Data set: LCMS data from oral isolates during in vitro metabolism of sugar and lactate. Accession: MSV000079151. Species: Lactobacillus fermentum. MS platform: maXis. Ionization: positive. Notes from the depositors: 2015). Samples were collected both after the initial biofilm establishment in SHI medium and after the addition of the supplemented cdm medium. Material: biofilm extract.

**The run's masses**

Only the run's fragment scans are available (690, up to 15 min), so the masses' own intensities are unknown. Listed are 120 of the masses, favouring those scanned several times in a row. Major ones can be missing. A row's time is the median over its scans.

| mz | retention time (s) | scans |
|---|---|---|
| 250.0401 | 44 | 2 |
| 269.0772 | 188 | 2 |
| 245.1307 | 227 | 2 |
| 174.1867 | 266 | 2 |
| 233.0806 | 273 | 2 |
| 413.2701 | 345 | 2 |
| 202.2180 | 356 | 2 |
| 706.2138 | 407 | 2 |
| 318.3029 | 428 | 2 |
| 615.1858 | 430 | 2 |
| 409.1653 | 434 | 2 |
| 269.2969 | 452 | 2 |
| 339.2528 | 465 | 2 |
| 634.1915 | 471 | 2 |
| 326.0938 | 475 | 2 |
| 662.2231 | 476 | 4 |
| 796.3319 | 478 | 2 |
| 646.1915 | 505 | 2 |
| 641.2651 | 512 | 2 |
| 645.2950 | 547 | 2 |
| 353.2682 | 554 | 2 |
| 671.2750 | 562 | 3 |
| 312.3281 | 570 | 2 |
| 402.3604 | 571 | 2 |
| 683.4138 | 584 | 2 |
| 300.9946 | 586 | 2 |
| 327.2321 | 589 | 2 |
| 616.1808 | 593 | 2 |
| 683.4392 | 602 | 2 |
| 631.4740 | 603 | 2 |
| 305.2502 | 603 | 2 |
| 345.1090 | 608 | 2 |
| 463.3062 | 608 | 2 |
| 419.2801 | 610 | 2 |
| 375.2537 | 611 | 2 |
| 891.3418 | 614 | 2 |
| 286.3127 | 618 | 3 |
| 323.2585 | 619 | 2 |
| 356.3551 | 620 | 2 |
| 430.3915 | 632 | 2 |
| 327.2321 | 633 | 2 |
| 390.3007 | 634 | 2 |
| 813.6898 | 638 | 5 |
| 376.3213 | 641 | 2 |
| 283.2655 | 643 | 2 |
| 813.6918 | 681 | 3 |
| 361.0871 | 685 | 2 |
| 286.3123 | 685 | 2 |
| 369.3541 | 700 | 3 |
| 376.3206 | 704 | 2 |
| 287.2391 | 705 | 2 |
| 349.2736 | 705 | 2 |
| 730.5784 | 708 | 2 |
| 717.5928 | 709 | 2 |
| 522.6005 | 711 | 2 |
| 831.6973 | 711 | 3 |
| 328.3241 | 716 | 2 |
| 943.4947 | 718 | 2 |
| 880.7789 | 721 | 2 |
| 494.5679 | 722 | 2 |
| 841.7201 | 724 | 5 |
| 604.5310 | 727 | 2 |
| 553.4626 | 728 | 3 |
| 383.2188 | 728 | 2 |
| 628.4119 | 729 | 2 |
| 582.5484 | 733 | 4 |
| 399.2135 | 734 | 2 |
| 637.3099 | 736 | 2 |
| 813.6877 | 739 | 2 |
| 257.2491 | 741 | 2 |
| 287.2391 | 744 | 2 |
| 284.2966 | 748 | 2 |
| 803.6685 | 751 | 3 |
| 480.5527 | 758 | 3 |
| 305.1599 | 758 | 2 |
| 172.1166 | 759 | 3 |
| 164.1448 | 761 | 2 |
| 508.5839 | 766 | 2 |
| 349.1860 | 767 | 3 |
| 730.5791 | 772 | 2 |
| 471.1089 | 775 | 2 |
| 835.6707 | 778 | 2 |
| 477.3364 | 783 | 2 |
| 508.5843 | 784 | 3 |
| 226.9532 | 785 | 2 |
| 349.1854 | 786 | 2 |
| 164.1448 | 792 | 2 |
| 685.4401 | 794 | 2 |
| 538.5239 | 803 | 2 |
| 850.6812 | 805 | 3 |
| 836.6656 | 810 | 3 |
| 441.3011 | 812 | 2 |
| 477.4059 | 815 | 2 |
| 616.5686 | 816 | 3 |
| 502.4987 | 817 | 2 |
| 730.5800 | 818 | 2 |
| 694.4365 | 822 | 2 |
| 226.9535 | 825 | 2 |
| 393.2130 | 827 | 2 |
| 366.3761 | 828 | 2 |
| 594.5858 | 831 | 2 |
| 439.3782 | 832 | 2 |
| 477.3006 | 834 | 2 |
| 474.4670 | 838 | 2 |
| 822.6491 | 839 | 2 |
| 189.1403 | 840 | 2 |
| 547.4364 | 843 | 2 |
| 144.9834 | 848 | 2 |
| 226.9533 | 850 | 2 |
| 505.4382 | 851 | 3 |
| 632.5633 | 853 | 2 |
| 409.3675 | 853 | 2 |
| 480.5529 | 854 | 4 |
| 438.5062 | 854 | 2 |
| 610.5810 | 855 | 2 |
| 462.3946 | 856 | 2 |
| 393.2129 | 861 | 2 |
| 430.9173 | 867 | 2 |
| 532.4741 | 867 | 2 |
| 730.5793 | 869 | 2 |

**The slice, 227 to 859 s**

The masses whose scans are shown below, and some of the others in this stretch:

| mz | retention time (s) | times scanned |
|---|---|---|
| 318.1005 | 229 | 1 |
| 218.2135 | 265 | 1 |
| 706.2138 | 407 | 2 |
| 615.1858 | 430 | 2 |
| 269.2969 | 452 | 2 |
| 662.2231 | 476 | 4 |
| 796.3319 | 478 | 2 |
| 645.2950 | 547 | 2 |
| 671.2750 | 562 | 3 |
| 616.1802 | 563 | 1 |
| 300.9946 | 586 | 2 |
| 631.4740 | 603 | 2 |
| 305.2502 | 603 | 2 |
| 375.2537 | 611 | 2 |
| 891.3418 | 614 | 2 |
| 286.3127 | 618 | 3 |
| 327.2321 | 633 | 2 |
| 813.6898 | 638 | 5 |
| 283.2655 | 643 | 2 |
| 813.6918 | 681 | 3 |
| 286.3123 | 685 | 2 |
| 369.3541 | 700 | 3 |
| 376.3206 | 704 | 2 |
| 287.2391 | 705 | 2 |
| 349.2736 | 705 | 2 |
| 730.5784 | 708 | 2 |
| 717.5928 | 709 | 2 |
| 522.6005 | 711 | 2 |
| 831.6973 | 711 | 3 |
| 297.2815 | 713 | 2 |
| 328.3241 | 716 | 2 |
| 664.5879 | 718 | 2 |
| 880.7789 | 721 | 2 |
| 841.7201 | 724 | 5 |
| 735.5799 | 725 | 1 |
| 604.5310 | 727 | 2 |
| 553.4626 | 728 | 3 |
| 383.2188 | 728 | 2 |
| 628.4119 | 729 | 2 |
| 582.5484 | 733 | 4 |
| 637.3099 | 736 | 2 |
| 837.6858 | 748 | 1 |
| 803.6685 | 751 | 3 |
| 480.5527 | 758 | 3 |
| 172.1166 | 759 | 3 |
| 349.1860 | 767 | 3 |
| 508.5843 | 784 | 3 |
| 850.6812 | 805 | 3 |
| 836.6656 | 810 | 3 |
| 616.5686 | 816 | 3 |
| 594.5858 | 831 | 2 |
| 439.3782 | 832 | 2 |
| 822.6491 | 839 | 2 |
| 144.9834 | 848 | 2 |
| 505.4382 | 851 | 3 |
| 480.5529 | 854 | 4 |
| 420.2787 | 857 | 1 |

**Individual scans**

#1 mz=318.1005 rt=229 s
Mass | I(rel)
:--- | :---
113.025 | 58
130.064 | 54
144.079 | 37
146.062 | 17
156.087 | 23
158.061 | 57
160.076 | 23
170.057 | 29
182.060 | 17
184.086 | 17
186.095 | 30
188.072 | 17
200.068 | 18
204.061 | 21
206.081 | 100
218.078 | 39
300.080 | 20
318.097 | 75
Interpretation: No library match. Formula: undetermined. Small ions: 113.025 C5H5O3+.

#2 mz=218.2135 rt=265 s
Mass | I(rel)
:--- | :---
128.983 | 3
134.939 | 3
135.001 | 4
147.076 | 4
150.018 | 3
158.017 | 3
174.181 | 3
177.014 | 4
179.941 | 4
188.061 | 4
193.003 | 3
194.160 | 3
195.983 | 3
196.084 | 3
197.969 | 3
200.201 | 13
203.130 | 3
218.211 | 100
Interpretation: Tentative composition C12H28NO2+. A better scan would help confirm this.

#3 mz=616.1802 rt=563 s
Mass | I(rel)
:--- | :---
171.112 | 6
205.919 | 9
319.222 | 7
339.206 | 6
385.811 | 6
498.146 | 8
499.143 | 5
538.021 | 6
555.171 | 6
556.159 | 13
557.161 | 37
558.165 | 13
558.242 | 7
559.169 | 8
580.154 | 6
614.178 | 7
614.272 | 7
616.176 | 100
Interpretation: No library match. Formula: undetermined. Precursor loses 2 H2O to 580.154, C2H4O2 to 556.159.

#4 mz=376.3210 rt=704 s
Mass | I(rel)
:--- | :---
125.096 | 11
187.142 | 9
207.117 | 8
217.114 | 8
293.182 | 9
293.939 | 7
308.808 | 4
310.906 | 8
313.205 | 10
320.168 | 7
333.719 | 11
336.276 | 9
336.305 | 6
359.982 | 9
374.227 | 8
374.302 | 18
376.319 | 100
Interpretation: Tentative composition C24H42NO2+. A better scan would help confirm this.

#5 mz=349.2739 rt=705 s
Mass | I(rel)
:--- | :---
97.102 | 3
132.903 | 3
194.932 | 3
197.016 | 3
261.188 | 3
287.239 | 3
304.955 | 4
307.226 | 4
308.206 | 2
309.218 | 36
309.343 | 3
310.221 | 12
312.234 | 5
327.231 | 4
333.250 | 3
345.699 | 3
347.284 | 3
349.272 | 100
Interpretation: Tentative composition C22H37O3+. Another ion of the same compound would help confirm this.

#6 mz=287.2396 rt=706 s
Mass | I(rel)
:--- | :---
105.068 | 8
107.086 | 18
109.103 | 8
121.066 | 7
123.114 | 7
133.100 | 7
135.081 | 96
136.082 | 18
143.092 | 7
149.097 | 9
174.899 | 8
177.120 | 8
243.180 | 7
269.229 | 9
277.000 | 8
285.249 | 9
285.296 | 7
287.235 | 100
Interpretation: Tentative composition C20H31O+. (p = 0.58).
Peaks:
  287.235: precursor
  149.097: C10H13O+
  135.081: C9H11O+
  133.100: C10H13+
  121.066: C8H9O+
  107.086: C8H11+

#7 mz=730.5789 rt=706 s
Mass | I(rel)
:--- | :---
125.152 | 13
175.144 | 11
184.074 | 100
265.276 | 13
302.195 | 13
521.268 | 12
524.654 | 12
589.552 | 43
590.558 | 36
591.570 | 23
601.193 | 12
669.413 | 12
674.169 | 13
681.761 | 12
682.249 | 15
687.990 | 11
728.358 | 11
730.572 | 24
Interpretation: Tentative composition C41H81NO7P+. (p = 0.57).
Peaks:
  591.570: C39H75O3+
  590.558: C35H77NO3P+
  589.552: C39H73O3+

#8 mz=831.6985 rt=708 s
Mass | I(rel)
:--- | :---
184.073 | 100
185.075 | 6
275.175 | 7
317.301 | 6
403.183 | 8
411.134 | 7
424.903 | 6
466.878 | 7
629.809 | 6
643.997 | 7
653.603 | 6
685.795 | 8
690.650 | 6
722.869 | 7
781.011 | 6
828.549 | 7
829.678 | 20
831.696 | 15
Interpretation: A weak lead: SM 42:1;O3, C47H95N2O7P, [M+H]+. (p = 0.68).
Peaks:
  831.696: precursor
  690.650: C41H89NO4P+
  317.301: C19H41O3+
  184.073: C5H15NO4P+

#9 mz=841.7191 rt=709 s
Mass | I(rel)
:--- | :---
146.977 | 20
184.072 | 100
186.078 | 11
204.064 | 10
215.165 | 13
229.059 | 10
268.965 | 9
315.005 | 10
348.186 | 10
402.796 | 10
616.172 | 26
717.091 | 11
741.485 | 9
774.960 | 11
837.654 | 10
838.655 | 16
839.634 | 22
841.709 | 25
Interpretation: A weak lead: SM 44:2;O2, C49H97N2O6P, [M+H]+.

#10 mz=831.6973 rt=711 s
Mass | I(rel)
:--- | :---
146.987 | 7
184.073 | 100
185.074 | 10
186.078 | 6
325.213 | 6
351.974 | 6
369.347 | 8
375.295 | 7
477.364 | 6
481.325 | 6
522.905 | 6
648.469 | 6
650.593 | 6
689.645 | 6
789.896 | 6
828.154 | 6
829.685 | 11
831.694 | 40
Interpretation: A weak lead: SM 42:1;O3, C47H95N2O7P, [M+H]+. (p = 0.57).
Peaks:
  831.694: precursor
  481.325: C24H50O7P+
  184.073: C5H15NO4P+

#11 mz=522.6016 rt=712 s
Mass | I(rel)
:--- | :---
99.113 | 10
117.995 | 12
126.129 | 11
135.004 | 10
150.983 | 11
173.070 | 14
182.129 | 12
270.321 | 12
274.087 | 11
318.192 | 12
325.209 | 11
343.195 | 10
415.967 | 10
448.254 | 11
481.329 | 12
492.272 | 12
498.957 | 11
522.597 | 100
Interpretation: Tentative composition C36H76N+. A better scan would help confirm this.

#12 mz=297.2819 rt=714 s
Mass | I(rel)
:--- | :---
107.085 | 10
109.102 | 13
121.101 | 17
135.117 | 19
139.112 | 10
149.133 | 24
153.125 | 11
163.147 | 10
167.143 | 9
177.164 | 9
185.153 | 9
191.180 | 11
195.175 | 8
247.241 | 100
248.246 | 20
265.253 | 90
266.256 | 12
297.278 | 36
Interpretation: Likely formula C19H36O2 ([M+H]+, ion C19H37O2+). (p = 0.96).
Peaks:
  297.278: precursor
  265.253: C18H33O+
  247.241: C18H31+
  195.175: C13H23O+
  185.153: C11H21O2+
  167.143: C11H19O+
  163.147: C12H19+
  153.125: C10H17O+
  149.133: C11H17+
  139.112: C9H15O+
  135.117: C10H15+
  121.101: C9H13+
  109.102: C8H13+
  107.085: C8H11+

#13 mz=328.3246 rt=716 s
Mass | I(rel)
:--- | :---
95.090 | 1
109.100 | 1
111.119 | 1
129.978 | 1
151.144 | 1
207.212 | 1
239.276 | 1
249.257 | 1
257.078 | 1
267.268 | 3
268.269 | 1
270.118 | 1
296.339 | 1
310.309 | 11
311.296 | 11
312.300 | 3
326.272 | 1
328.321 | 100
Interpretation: [M+H]+ of C20H41NO2; probably NAE 18:0, CCCCCCCCCCCCCCCCCC(=O)NCCO or a near isomer. (p = 0.74).
Peaks:
  328.321: precursor
  311.296: C20H39O2+
  310.309: C20H40NO+
  267.268: C18H35O+
  249.257: C18H33+
  109.100: C8H13+
Possible structures for C20H41NO2 [M+H]+ (probability):
  0.30 NAE 18:0, CCCCCCCCCCCCCCCCCC(=O)NCCO
  0.70 none of these

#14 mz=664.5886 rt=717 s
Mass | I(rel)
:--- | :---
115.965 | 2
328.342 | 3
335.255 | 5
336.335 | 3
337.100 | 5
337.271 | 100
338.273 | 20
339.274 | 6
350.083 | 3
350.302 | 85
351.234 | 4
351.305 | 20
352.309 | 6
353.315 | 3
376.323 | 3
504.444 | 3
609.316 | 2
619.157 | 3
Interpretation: Tentative composition C39H79NNaO5+. (p = 0.50)

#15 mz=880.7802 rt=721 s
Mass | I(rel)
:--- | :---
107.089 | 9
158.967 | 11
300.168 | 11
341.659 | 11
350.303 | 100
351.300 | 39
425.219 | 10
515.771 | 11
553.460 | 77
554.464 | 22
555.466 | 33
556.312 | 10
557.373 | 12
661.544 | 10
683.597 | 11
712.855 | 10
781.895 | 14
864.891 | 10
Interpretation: Tentative composition C57H102NO5+. (p = 0.57).
Peaks:
  683.597: C45H79O4+
  553.460: C37H61O3+
  351.300: C26H39+
  350.303: C22H40NO2+

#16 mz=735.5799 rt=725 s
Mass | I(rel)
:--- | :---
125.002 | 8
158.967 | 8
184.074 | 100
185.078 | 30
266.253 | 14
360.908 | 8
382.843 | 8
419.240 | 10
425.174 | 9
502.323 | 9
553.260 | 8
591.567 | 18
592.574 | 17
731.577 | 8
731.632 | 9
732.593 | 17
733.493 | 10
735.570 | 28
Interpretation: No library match. Formula: undetermined.

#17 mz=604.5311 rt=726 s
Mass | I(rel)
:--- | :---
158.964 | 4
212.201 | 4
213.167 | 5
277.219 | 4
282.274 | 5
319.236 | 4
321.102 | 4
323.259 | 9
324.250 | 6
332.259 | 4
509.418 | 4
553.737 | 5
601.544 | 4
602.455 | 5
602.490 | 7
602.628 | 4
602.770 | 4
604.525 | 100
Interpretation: Ion formula C36H71NNaO4+; adduct and structure open. Another ion of the same compound would help confirm this.

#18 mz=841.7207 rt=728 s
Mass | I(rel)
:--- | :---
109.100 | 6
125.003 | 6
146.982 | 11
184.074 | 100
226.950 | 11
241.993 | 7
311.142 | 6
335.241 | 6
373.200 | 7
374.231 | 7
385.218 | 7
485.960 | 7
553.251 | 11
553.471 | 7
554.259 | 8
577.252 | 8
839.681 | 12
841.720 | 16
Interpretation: Likely the lipid SM 44:2;O2 (C49H97N2O6P, [M+H]+). (p = 0.90).
Peaks:
  841.720: precursor
  109.100: C8H13+

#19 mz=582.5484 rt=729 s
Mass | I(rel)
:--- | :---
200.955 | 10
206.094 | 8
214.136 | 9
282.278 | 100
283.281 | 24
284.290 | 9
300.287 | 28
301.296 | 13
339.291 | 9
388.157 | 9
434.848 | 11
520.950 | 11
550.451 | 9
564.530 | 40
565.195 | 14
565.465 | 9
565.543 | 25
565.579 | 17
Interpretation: Likely the lipid Cer 36:1;O3 (C36H71NO4, [M+H]+). (p = 0.74).
Peaks:
  564.530: C36H70NO3+
  339.291: C21H39O3+
  300.287: C18H38NO2+
  282.278: C18H36NO+

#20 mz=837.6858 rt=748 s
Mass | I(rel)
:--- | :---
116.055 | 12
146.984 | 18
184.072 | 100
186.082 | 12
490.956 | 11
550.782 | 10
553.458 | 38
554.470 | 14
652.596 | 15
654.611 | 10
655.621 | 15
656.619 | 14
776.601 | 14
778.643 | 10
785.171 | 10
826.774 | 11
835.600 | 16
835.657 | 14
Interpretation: A weak lead: SM 44:4;O2, C49H93N2O6P, [M+H]+. (p = 0.57).
Peaks:
  778.643: C47H89NO5P+
  652.596: C44H78NO2+
  184.072: C5H15NO4P+
  146.984: C4H4O4P+

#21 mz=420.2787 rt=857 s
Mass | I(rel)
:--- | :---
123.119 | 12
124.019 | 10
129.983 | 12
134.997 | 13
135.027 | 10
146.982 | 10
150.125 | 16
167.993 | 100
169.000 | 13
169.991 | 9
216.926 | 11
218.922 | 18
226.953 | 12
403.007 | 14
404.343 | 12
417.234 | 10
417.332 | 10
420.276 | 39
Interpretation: Tentative composition C25H42NS2+.

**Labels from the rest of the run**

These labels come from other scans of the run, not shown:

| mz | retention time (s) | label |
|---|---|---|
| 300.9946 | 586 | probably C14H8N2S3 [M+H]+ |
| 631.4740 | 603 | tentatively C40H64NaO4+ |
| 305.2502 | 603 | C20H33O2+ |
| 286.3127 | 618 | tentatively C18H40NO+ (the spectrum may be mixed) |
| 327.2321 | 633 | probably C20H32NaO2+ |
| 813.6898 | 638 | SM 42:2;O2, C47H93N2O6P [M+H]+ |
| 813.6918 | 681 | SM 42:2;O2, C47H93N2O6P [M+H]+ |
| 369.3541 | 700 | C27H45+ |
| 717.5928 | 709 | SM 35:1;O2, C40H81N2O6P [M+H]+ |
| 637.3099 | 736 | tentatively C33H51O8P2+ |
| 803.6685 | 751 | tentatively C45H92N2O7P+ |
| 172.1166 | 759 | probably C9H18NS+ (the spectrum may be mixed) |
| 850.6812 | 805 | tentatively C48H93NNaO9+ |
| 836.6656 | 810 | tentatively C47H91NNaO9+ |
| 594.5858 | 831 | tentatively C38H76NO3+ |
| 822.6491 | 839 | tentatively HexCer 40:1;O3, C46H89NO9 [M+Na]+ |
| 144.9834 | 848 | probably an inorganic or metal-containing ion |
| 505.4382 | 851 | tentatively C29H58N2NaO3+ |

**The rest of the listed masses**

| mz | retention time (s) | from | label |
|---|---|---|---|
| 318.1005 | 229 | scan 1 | not assigned |
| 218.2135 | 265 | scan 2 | tentatively C12H28NO2+ |
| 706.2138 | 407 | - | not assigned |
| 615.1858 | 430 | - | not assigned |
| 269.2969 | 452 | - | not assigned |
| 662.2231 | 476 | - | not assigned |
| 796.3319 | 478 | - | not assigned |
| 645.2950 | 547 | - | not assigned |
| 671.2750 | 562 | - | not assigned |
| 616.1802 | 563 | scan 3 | not assigned |
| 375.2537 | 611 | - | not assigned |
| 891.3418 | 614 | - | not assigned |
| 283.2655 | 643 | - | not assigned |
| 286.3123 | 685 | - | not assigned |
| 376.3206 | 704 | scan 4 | tentatively C24H42NO2+ |
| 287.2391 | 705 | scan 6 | tentatively C20H31O+ |
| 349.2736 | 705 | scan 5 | tentatively C22H37O3+ |
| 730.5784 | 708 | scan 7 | tentatively C41H81NO7P+ |
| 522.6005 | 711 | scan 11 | tentatively C36H76N+ |
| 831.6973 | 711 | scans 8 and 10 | tentatively SM 42:1;O3, C47H95N2O7P [M+H]+ |
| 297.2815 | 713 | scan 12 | probably C19H36O2 [M+H]+ |
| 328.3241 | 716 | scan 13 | likely NAE 18:0 or an isomer, C20H41NO2 [M+H]+ |
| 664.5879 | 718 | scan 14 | tentatively C39H79NNaO5+ |
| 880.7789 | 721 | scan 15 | tentatively C57H102NO5+ |
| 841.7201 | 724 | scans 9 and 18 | likely SM 44:2;O2, C49H97N2O6P [M+H]+ |
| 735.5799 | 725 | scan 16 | not assigned |
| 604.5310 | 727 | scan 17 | probably C36H71NNaO4+ |
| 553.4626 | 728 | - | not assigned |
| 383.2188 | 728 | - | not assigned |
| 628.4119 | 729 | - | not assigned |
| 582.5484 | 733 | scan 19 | likely Cer 36:1;O3, C36H71NO4 [M+H]+ |
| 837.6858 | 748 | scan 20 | tentatively SM 44:4;O2, C49H93N2O6P [M+H]+ |
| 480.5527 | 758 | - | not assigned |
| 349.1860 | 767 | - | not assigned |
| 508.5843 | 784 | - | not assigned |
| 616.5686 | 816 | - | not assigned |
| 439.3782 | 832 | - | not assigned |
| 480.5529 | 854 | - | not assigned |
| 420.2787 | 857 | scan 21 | tentatively C25H42NS2+ |